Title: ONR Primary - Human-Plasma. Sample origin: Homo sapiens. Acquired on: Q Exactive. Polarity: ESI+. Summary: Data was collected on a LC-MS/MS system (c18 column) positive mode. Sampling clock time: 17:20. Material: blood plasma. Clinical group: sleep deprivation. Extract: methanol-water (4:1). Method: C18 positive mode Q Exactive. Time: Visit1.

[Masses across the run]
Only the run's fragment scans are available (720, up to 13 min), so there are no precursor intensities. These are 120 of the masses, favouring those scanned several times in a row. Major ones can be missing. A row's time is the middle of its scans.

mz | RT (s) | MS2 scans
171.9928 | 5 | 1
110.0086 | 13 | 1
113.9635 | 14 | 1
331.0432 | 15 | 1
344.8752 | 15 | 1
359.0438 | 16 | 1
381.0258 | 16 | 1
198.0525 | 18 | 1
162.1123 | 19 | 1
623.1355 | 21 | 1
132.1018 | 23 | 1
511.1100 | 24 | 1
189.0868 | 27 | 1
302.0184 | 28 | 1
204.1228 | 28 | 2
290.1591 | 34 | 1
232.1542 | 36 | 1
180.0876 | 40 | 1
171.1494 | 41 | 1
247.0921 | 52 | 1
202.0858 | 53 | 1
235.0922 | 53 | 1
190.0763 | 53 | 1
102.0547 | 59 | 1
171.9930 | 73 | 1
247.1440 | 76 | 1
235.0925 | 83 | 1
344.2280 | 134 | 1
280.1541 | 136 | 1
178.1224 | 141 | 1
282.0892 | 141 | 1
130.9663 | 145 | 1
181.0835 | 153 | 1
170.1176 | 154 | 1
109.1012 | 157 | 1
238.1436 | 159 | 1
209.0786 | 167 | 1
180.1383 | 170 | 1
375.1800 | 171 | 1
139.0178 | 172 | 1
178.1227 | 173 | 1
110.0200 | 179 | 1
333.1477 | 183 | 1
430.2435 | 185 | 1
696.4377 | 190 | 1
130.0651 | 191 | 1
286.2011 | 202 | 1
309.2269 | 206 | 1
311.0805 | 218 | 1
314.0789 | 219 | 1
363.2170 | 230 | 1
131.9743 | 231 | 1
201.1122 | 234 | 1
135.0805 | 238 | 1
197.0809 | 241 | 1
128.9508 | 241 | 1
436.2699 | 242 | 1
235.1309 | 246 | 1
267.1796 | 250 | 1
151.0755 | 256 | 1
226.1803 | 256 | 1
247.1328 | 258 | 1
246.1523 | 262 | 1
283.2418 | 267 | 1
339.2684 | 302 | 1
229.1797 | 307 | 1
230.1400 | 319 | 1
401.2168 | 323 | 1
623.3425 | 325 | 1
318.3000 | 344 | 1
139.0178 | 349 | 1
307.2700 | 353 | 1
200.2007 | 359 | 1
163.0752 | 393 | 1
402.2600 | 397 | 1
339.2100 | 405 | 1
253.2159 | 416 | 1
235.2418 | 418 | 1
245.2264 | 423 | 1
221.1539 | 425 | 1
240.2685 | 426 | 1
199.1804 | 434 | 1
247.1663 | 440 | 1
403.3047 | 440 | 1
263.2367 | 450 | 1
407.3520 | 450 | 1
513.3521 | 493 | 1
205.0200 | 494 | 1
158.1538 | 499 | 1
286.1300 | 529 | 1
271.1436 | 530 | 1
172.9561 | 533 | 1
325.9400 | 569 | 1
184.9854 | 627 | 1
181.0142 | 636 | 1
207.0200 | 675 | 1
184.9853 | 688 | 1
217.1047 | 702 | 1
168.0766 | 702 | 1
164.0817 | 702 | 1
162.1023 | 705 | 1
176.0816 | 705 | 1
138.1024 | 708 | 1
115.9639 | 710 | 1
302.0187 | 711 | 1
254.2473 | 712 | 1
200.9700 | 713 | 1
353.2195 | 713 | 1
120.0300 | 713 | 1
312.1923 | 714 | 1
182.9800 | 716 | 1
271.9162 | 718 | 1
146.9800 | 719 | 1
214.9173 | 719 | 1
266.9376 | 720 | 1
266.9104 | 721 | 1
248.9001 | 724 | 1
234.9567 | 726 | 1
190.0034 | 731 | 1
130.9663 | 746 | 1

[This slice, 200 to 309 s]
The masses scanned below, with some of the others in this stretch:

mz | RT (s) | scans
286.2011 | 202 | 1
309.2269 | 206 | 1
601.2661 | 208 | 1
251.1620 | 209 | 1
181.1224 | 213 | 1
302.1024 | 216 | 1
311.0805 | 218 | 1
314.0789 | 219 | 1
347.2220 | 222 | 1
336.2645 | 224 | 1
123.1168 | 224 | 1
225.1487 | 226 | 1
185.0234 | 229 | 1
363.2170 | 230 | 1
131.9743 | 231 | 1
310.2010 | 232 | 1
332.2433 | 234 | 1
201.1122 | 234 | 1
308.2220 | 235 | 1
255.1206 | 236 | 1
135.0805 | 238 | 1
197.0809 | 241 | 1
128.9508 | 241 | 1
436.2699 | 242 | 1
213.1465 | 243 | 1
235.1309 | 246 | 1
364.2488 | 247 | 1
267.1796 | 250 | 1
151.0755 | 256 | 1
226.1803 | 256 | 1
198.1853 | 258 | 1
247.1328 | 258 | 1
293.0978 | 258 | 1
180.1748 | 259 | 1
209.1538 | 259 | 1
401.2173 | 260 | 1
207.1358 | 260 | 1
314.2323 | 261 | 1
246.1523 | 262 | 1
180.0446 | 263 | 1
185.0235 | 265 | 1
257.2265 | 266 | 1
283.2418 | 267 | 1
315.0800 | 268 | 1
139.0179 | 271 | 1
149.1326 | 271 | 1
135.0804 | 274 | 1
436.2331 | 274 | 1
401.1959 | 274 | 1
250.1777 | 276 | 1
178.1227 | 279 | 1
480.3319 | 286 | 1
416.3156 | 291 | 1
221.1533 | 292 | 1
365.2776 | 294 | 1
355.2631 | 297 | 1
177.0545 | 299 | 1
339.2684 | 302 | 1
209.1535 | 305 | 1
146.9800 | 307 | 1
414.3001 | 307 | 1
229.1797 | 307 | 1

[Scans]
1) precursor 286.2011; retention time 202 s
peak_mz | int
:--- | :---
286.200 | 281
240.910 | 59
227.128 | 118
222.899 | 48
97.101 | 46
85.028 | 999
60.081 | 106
Ion formula C15H28NO4+; adduct and structure open. (p = 1.00). Likely class: Fatty Acyls.
Fragment ions:
286.200 C15H28NO4+ precursor
227.128 C12H19O4+ (loss of C3H9N)
97.101 C7H13+
85.028 C4H5O2+
60.081 C3H10N+

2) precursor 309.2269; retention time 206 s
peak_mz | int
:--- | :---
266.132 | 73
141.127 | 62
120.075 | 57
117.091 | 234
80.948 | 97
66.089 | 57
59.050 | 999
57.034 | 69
Likely formula C15H32O6 ([M+H]+, ion C15H33O6+). (p = 0.98). Likely class: Organooxygen compounds.
Fragment ions:
141.127 C9H17O+
117.091 C6H13O2+
59.050 C3H7O+
57.034 C3H5O+
Ranked candidates for C15H32O6 [M+H]+:
0.28 PPG (5), CC(O)COC(C)COC(C)COC(C)COC(C)CO
0.08 CC(O)COCC(C)OC(C)COCC(C)OC(C)CO
0.04 CC(O)COC(C)COCC(C)OCC(C)OCC(C)O
0.03 OCCCOCCCOCCCOCCCOCCCO
0.57 other

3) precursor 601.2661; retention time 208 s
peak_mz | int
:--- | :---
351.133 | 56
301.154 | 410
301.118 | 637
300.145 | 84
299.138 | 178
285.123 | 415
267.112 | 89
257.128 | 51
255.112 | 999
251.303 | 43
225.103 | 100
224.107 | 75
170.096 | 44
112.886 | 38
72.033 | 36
Likely formula C33H36N4O7 ([M+H]+, ion C33H37N4O7+). (p = 0.96). Likely class: Tetrapyrroles and derivatives.
Fragment ions:
351.133 C20H19N2O4+
301.154 C17H21N2O3+
301.118 C16H17N2O4+
285.123 C16H17N2O3+
267.112 C16H15N2O2+
257.128 C15H17N2O2+
255.112 C15H15N2O2+
225.103 C14H13N2O+
224.107 C15H14NO+
170.096 C12H12N+

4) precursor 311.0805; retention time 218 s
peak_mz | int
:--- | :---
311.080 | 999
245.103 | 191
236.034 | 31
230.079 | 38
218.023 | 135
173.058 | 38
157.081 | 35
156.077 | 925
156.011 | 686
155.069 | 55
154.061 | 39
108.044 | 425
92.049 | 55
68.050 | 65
[M+H]+, C12H14N4O4S, COc1cc(NS(=O)(=O)c2ccc(N)cc2)nc(OC)n1, Sulfadimethoxine [level 2] Ambiguous: Sulfadoxine (COc1ncnc(NS(=O)(=O)c2ccc(N)cc2)c1OC) fits too. Belongs to Benzene and substituted derivatives.
Fragment ions:
311.080 C12H15N4O4S+ precursor
245.103 C12H13N4O2+ (loss of H2O2S)
218.023 C6H8N3O4S+ (loss of C6H7N)
156.077 C6H10N3O2+
156.011 C6H6NO2S+
154.061 C6H8N3O2+
108.044 C6H6NO+
92.049 C6H6N+

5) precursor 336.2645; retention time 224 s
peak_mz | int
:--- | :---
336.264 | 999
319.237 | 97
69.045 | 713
Likely formula C19H33N3O2 ([M+H]+, ion C19H34N3O2+). (p = 0.80).
Fragment ions:
336.264 C19H34N3O2+ precursor
319.237 C19H31N2O2+ (loss of NH3)
69.045 C3H5N2+
Ranked candidates for C19H33N3O2 [M+H]+:
0.12 NC(=O)CCCCCCCCCCCCCCC(=O)n1ccnc1 (in silico)
0.04 11-amino-4-(1H-pyrrol-2-ylamino)pentadec-2-enoic acid, CCCCC(N)CCCCCCC(C=CC(=O)O)Nc1ccc[nH]1
0.84 other

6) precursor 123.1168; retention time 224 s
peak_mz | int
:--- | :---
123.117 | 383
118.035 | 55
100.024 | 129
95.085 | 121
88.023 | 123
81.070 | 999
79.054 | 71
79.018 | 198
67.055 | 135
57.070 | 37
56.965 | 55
Ion formula C9H15+; adduct and structure open. (p = 1.00).
Fragment ions:
123.117 C9H15+ precursor
95.085 C7H11+ (loss of C2H4)
81.070 C6H9+ (loss of C3H6)
79.054 C6H7+ (loss of C3H8)
67.055 C5H7+ (loss of C4H8)

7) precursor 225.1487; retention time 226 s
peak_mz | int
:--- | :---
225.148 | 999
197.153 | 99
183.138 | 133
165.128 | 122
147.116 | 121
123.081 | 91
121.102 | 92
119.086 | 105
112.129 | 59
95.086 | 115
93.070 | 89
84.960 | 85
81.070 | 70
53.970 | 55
Ion formula C13H21O3+; adduct and structure open. (p = 0.98).
Fragment ions:
225.148 C13H21O3+ precursor
197.153 C12H21O2+ (loss of CO)
183.138 C11H19O2+ (loss of C2H2O)
165.128 C11H17O+ (loss of C2H4O2)
147.116 C11H15+ (loss of C2H6O3)
123.081 C8H11O+
121.102 C9H13+
119.086 C9H11+
95.086 C7H11+
93.070 C7H9+
81.070 C6H9+
Ranked candidates for C13H20O3 [M+H]+:
0.06 CC(=O)OC=CC12OC1(C)CCCC2(C)C
0.04 CC(=O)OCC1OC12C1CCC(C1)C2(C)C
0.04 CCCC1CC(C=COC(C)=O)C=CC1O
0.03 CC(=O)OCCCCCCC=CC=CC=O (in silico)
0.83 other

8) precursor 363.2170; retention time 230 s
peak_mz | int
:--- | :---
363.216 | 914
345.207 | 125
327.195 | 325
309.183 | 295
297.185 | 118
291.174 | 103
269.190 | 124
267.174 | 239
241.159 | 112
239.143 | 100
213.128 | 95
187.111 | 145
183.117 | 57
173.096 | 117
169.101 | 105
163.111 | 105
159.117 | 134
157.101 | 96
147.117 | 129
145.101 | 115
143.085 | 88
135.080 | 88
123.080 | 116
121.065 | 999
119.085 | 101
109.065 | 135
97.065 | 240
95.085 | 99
[M+H]+, C21H30O5, CC12CCC(=O)C=C1CCC1C2C(O)CC2(C)C1CCC2(O)C(=O)CO, Hydrocortisone [level 2]. (Lipids and lipid-like molecules / Steroids and steroid derivatives).
Fragment ions:
363.216 C21H31O5+ precursor
345.207 C21H29O4+ (loss of H2O)
327.195 C21H27O3+ (loss of 2 H2O)
297.185 C20H25O2+
291.174 C21H23O+
269.190 C19H25O+ (loss of C2H6O4)
267.174 C19H23O+
241.159 C17H21O+
213.128 C15H17O+
187.111 C13H15O+
183.117 C14H15+
173.096 C12H13O+
169.101 C13H13+
163.111 C11H15O+
159.117 C12H15+
157.101 C12H13+
147.117 C11H15+
145.101 C11H13+
143.085 C11H11+
135.080 C9H11O+
123.080 C8H11O+
121.065 C8H9O+
119.085 C9H11+
109.065 C7H9O+
97.065 C6H9O+

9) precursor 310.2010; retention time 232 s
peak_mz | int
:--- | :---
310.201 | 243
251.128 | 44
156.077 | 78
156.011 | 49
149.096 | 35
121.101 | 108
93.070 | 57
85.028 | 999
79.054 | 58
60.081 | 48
acylcarnitine; CAR 10:3; C17H27NO4; [M+H]+.
Fragment ions:
310.201 C17H28NO4+ precursor
251.128 C14H19O4+ (loss of C3H9N)
121.101 C9H13+
93.070 C7H9+
85.028 C4H5O2+
79.054 C6H7+
60.081 C3H10N+

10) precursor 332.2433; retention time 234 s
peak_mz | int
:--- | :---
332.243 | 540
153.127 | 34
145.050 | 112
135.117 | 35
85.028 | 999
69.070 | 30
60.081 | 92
acylcarnitine; CAR 10:0;O; C17H33NO5; [M+H]+. Only the carbons, unsaturation and extra oxygens of the chain are known.
Fragment ions:
332.243 C17H34NO5+ precursor
145.050 C6H9O4+
85.028 C4H5O2+
60.081 C3H10N+

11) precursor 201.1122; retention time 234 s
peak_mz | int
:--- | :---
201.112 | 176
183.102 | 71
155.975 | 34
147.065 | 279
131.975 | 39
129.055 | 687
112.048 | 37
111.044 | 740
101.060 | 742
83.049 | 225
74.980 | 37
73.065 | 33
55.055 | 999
Ion formula C10H17O4+; adduct and structure open. (p = 1.00).
Fragment ions:
201.112 C10H17O4+ precursor
183.102 C10H15O3+ (loss of H2O)
147.065 C6H11O4+ (loss of C4H6)
129.055 C6H9O3+ (loss of C4H8O)
111.044 C6H7O2+ (loss of C4H10O2)
101.060 C5H9O2+
83.049 C5H7O+
55.055 C4H7+

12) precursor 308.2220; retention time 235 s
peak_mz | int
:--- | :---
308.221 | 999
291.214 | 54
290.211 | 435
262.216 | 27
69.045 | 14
Likely formula C18H29NO3 ([M+H]+, ion C18H30NO3+). (p = 0.99).
Fragment ions:
308.221 C18H30NO3+ precursor
290.211 C18H28NO2+ (loss of H2O)
262.216 C17H28NO+ (loss of CH2O2)
Ranked candidates for C18H29NO3 [M+H]+:
0.06 1-hydroxy-12-(5-hydroxy-6-methylpyridin-2-yl)dodecan-6-one, Cc1nc(CCCCCCC(=O)CCCCCO)ccc1O
0.04 12-(4-hydroxyanilino)dodecanoic acid, O=C(O)CCCCCCCCCCCNc1ccc(O)cc1
0.03 O=C(O)CC1(CN2CC3(CCCCC3)CC2=O)CCCCC1
0.87 other

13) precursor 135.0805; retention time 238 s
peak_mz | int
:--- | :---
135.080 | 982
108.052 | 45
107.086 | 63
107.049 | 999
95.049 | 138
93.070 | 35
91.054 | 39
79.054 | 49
Ion formula C9H11O+; adduct and structure open. (p = 1.00). Likely class: Phenol ethers.
Fragment ions:
135.080 C9H11O+ precursor
107.086 C8H11+ (loss of CO)
107.049 C7H7O+ (loss of C2H4)
95.049 C6H7O+ (loss of C3H4)
79.054 C6H7+ (loss of C3H4O)

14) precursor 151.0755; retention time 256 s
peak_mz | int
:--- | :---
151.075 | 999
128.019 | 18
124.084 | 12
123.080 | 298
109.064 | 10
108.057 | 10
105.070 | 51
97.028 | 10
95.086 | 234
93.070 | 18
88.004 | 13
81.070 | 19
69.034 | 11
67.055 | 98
Ion formula C9H11O2+; adduct and structure open. (p = 1.00).
Fragment ions:
151.075 C9H11O2+ precursor
123.080 C8H11O+ (loss of CO)
105.070 C8H9+ (loss of CH2O2)
95.086 C7H11+ (loss of C2O2)
93.070 C7H9+ (loss of C2H2O2)
81.070 C6H9+ (loss of C3H2O2)
67.055 C5H7+ (loss of C4H4O2)

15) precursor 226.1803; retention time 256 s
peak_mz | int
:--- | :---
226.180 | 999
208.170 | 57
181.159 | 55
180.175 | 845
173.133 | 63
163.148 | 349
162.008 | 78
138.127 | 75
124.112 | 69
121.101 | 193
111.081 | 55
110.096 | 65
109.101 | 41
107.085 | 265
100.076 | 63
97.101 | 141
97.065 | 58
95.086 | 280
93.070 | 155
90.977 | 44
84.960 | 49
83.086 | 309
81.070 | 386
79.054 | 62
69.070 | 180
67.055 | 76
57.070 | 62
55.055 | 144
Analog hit: FA 13:1;O2 | [M+H-H2O]+ | delta -0.9840 | +HN -O. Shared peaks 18, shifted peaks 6. That gives C13H24NO2+. Likely change: O replaced by NH (such as acid to amide). The scaffold is a hypothesis.
Fragment ions:
226.180 C13H24NO2+ precursor
181.159 C12H21O+ (loss of CH3NO)
180.175 C12H22N+ (loss of CH2O2)
163.148 C12H19+ (loss of CH5NO2)
138.127 C9H16N+ (loss of C4H8O2)
124.112 C8H14N+
121.101 C9H13+
111.081 C7H11O+
110.096 C7H12N+
109.101 C8H13+
107.085 C8H11+
100.076 C5H10NO+
97.101 C7H13+
97.065 C6H9O+
95.086 C7H11+
93.070 C7H9+
83.086 C6H11+
81.070 C6H9+
79.054 C6H7+
69.070 C5H9+
67.055 C5H7+
57.070 C4H9+
55.055 C4H7+

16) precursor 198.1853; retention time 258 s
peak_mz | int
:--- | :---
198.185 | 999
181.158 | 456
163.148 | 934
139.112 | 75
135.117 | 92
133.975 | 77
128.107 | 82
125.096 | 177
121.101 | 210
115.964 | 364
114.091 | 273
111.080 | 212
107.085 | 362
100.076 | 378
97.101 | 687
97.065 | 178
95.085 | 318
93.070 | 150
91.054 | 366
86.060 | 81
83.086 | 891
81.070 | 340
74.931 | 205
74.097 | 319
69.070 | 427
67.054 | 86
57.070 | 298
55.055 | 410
Ion formula C12H24NO+; adduct and structure open. (p = 1.00).
Fragment ions:
198.185 C12H24NO+ precursor
181.158 C12H21O+ (loss of NH3)
163.148 C12H19+ (loss of H2O + NH3)
139.112 C9H15O+ (loss of C3H9N)
135.117 C10H15+
128.107 C7H14NO+ (loss of C5H10)
125.096 C8H13O+ (loss of C4H11N)
121.101 C9H13+
114.091 C6H12NO+ (loss of C6H12)
111.080 C7H11O+ (loss of C5H13N)
107.085 C8H11+
100.076 C5H10NO+ (loss of C7H14)
97.101 C7H13+
97.065 C6H9O+
95.085 C7H11+
93.070 C7H9+
91.054 C7H7+
86.060 C4H8NO+
83.086 C6H11+
81.070 C6H9+
74.097 C4H12N+
69.070 C5H9+
67.054 C5H7+
57.070 C4H9+
55.055 C4H7+

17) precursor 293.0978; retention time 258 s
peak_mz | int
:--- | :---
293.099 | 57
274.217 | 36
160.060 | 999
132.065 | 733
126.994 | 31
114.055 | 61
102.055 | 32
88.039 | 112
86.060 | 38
[M+H]+, C10H16N2O8, N(CCN(CC(=O)O)CC(=O)O)(CC(=O)O)CC(=O)O, EDTA [level 2] A positional isomer or stereoisomer could give the same spectrum. Compound class: Carboxylic acids and derivatives.
Fragment ions:
293.099 C10H17N2O8+ precursor
160.060 C6H10NO4+
132.065 C5H10NO3+
114.055 C5H8NO2+
102.055 C4H8NO2+
88.039 C3H6NO2+
86.060 C4H8NO+

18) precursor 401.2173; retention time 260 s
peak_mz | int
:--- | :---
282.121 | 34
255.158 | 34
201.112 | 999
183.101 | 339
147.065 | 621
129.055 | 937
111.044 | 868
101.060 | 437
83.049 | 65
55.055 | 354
Ion formula C20H33O8+; adduct and structure open. (p = 1.00). Likely class: Carboxylic acids and derivatives.
Fragment ions:
201.112 C10H17O4+
183.101 C10H15O3+
147.065 C6H11O4+
129.055 C6H9O3+
111.044 C6H7O2+
101.060 C5H9O2+
83.049 C5H7O+
55.055 C4H7+

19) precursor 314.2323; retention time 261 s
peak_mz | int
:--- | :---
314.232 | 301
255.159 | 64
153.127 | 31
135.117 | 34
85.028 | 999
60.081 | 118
Lipid CAR 10:1 (C17H32NO4, [M]+), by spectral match. Double-bond position and branching are not determined. (acylcarnitine).
Fragment ions:
314.232 C17H32NO4+ precursor
255.159 C14H23O4+ (loss of C3H9N)
153.127 C10H17O+
135.117 C10H15+
85.028 C4H5O2+
60.081 C3H10N+

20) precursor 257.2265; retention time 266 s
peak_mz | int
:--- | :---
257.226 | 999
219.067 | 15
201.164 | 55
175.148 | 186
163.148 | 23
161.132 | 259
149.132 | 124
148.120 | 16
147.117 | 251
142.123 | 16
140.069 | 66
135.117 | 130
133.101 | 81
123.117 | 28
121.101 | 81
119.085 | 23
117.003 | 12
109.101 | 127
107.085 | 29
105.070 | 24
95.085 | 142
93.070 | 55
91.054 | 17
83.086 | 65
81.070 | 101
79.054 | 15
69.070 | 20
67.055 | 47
Ion formula C19H29+; adduct and structure open. (p = 1.00). Likely class: Steroids and steroid derivatives.
Fragment ions:
257.226 C19H29+ precursor
201.164 C15H21+ (loss of C4H8)
175.148 C13H19+ (loss of C6H10)
163.148 C12H19+ (loss of C7H10)
161.132 C12H17+ (loss of C7H12)
149.132 C11H17+
147.117 C11H15+
135.117 C10H15+
133.101 C10H13+
123.117 C9H15+
121.101 C9H13+
119.085 C9H11+
109.101 C8H13+
107.085 C8H11+
105.070 C8H9+
95.085 C7H11+
93.070 C7H9+
91.054 C7H7+
83.086 C6H11+
81.070 C6H9+
79.054 C6H7+
69.070 C5H9+
67.055 C5H7+
Ranked candidates:
0.17 Androstane-3,17-diol, CC12CCC3C(CCC4CC(O)CCC43C)C1CCC2O as [M+H-2H2O]+
0.09 CC12CCCC1C1CC=C3CC(O)CCC3(C)C1CC2 as [M+H-H2O]+
0.09 CC12CCCC=C1CCC1C2CCC2(C)C(O)CCC12 as [M+H-H2O]+
0.65 other

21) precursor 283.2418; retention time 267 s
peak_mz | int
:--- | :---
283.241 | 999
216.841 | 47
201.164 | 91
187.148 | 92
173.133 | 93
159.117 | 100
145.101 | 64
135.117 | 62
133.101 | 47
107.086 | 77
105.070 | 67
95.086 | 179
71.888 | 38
Ion formula C21H31+; adduct and structure open. (p = 0.99).
Fragment ions:
283.241 C21H31+ precursor
201.164 C15H21+ (loss of C6H10)
187.148 C14H19+ (loss of C7H12)
173.133 C13H17+
159.117 C12H15+
145.101 C11H13+
135.117 C10H15+
133.101 C10H13+
107.086 C8H11+
105.070 C8H9+
95.086 C7H11+

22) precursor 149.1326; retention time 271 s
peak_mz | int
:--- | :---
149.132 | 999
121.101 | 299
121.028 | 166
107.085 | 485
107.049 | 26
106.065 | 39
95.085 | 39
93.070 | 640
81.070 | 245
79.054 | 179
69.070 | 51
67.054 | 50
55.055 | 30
Ion formula C11H17+; adduct and structure open. (p = 1.00).
Fragment ions:
149.132 C11H17+ precursor
121.101 C9H13+ (loss of C2H4)
107.085 C8H11+ (loss of C3H6)
95.085 C7H11+ (loss of C4H6)
93.070 C7H9+ (loss of C4H8)
81.070 C6H9+ (loss of C5H8)
79.054 C6H7+ (loss of C5H10)
69.070 C5H9+ (loss of C6H8)
67.054 C5H7+ (loss of C6H10)
55.055 C4H7+ (loss of C7H10)

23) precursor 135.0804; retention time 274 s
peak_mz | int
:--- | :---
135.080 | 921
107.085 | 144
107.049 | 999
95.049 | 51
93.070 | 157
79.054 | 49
Ion formula C9H11O+; adduct and structure open. (p = 1.00). Likely class: Phenol ethers.
Fragment ions:
135.080 C9H11O+ precursor
107.085 C8H11+ (loss of CO)
107.049 C7H7O+ (loss of C2H4)
95.049 C6H7O+ (loss of C3H4)
93.070 C7H9+ (loss of C2H2O)
79.054 C6H7+ (loss of C3H4O)

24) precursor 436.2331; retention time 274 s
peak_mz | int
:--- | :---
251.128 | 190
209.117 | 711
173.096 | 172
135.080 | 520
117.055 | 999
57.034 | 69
Likely formula C23H30O7 ([M+NH4]+, ion C23H34NO7+). (p = 1.00). Likely class: Benzene and substituted derivatives.
Fragment ions:
251.128 C14H19O4+
209.117 C12H17O3+
173.096 C12H13O+
135.080 C9H11O+
117.055 C5H9O3+
57.034 C3H5O+
Ranked candidates for C23H30O7 [M+NH4]+:
0.20 CC(=O)OCC(O)COc1ccc(C(C)(C)c2ccc(OCC(O)CO)cc2)cc1 (in silico)
0.04 CC(=O)OC(CO)COc1ccc(C(C)(C)c2ccc(OCC(O)CO)cc2)cc1 (in silico)
0.76 other

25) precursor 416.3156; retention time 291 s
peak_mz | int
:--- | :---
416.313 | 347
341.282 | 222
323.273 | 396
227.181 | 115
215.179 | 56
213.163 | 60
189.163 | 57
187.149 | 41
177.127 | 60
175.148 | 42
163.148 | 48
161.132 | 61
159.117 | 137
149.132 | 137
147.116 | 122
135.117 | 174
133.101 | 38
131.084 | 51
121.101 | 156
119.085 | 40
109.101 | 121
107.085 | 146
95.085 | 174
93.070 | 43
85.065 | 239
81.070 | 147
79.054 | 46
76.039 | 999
Ion formula C26H42NO3+; adduct and structure open. (p = 1.00). Likely class: Steroids and steroid derivatives.
Fragment ions:
416.313 C26H42NO3+ precursor
323.273 C24H35+ (loss of C2H7NO3)
215.179 C16H23+
213.163 C16H21+
189.163 C14H21+
187.149 C14H19+
177.127 C12H17O+
175.148 C13H19+
163.148 C12H19+
161.132 C12H17+
159.117 C12H15+
149.132 C11H17+
147.116 C11H15+
135.117 C10H15+
131.084 C10H11+
121.101 C9H13+
119.085 C9H11+
109.101 C8H13+
107.085 C8H11+
95.085 C7H11+
93.070 C7H9+
85.065 C5H9O+
81.070 C6H9+
79.054 C6H7+
76.039 C2H6NO2+

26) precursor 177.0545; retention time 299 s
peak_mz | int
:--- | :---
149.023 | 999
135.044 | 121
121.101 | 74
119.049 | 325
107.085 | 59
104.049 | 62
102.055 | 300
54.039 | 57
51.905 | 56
Ion formula C10H9O3+; adduct and structure open. (p = 0.99).
Fragment ions:
149.023 C8H5O3+ (loss of C2H4)
135.044 C8H7O2+ (loss of C2H2O)
119.049 C8H7O+ (loss of C2H2O2)
Ranked candidates for C10H10O4 [M+H-H2O]+:
0.29 Monoethyl phthalate, CCOC(=O)c1ccccc1C(=O)O
0.71 other

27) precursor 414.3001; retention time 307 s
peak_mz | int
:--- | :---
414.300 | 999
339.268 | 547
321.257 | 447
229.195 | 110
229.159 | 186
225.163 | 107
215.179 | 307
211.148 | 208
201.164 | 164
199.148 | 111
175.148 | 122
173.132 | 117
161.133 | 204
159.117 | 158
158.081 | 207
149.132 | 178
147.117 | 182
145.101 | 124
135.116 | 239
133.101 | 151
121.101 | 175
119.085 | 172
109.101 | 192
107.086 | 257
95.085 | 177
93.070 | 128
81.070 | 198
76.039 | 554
Neutral formula C26H43NO5 ([M+H-2H2O]+); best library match Glycoursodeoxycholic acid, SMILES CC(CCC(=O)NCC(=O)O)C1CCC2C3C(O)CC4CC(O)CCC4(C)C3CCC12C. Alternative with the same formula: glycodeoxycholic acid (CC(CCC(=O)NCC(=O)O)C1CCC2C3CCC4CC(O)CCC4(C)C3CC(O)C12C). (Steroids and steroid derivatives).
Fragment ions:
414.300 C26H40NO3+ precursor
339.268 C24H35O+ (loss of C2H5NO2)
321.257 C24H33+ (loss of C2H7NO3)
229.195 C17H25+
229.159 C16H21O+
225.163 C17H21+
215.179 C16H23+
211.148 C16H19+
201.164 C15H21+
199.148 C15H19+
175.148 C13H19+
173.132 C13H17+
161.133 C12H17+
159.117 C12H15+
158.081 C7H12NO3+
149.132 C11H17+
147.117 C11H15+
145.101 C11H13+
135.116 C10H15+
133.101 C10H13+
121.101 C9H13+
119.085 C9H11+
109.101 C8H13+
107.086 C8H11+
95.085 C7H11+
93.070 C7H9+
81.070 C6H9+
76.039 C2H6NO2+

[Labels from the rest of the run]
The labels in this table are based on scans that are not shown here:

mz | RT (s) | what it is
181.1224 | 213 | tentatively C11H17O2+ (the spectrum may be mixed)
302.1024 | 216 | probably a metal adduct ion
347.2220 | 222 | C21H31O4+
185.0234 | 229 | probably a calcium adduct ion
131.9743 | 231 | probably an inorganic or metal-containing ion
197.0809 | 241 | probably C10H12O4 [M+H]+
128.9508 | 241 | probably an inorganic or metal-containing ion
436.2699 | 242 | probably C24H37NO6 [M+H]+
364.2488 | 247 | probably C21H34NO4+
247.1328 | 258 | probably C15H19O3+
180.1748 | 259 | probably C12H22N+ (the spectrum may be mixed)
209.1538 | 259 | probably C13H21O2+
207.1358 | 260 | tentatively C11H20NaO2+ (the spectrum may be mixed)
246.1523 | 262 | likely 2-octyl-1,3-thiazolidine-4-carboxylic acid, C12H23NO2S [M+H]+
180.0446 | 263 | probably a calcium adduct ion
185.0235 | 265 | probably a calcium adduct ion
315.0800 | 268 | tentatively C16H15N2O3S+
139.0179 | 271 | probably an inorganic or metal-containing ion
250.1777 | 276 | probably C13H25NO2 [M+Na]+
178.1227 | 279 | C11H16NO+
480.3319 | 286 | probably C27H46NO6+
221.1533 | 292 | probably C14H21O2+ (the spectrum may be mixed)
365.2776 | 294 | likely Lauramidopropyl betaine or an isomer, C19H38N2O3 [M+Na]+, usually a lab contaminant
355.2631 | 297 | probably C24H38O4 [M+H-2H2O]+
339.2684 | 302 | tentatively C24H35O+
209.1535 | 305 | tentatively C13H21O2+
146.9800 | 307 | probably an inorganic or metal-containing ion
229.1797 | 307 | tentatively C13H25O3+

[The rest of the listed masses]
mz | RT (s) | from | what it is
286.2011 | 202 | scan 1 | C15H28NO4+
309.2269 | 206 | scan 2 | probably C15H32O6 [M+H]+
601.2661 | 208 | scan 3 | probably C33H36N4O7 [M+H]+
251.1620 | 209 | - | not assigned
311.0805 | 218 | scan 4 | putatively Sulfadimethoxine or an isomer, C12H14N4O4S [M+H]+, often an added standard
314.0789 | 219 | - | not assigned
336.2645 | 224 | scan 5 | probably C19H33N3O2 [M+H]+
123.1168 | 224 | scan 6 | C9H15+
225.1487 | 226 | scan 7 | C13H21O3+
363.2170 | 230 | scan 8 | putatively Hydrocortisone, C21H30O5 [M+H]+
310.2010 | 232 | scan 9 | CAR 10:3, C17H27NO4 [M+H]+
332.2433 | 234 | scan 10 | CAR 10:0;O, C17H33NO5 [M+H]+
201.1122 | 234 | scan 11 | C10H17O4+
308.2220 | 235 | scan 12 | probably C18H29NO3 [M+H]+
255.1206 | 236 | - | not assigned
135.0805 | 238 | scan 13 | C9H11O+
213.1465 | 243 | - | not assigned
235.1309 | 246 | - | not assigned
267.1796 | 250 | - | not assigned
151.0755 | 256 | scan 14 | C9H11O2+
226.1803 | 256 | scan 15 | C13H24NO2+
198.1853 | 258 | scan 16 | C12H24NO+
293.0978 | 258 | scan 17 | putatively EDTA, C10H16N2O8 [M+H]+, usually a lab contaminant
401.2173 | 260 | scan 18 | C20H33O8+
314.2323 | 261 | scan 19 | putatively CAR 10:1, C17H32NO4 [M]+
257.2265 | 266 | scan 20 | C19H29+
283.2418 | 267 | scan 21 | C21H31+
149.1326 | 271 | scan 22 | C11H17+
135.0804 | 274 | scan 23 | C9H11O+
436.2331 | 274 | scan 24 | probably C23H30O7 [M+NH4]+
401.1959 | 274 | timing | probably [M+H-H2O]+ of the molecule that gives 436.2331 (C23H30O7)
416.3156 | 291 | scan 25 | C26H42NO3+
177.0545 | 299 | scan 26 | C10H9O3+
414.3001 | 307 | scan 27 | putatively Glycoursodeoxycholic acid or an isomer, C26H43NO5 [M+H-2H2O]+

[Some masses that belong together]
- At 274 s, 2 masses probably come from one molecule, C23H30O7: 436.2331 [M+NH4]+ and 401.1959 [M+H-H2O]+.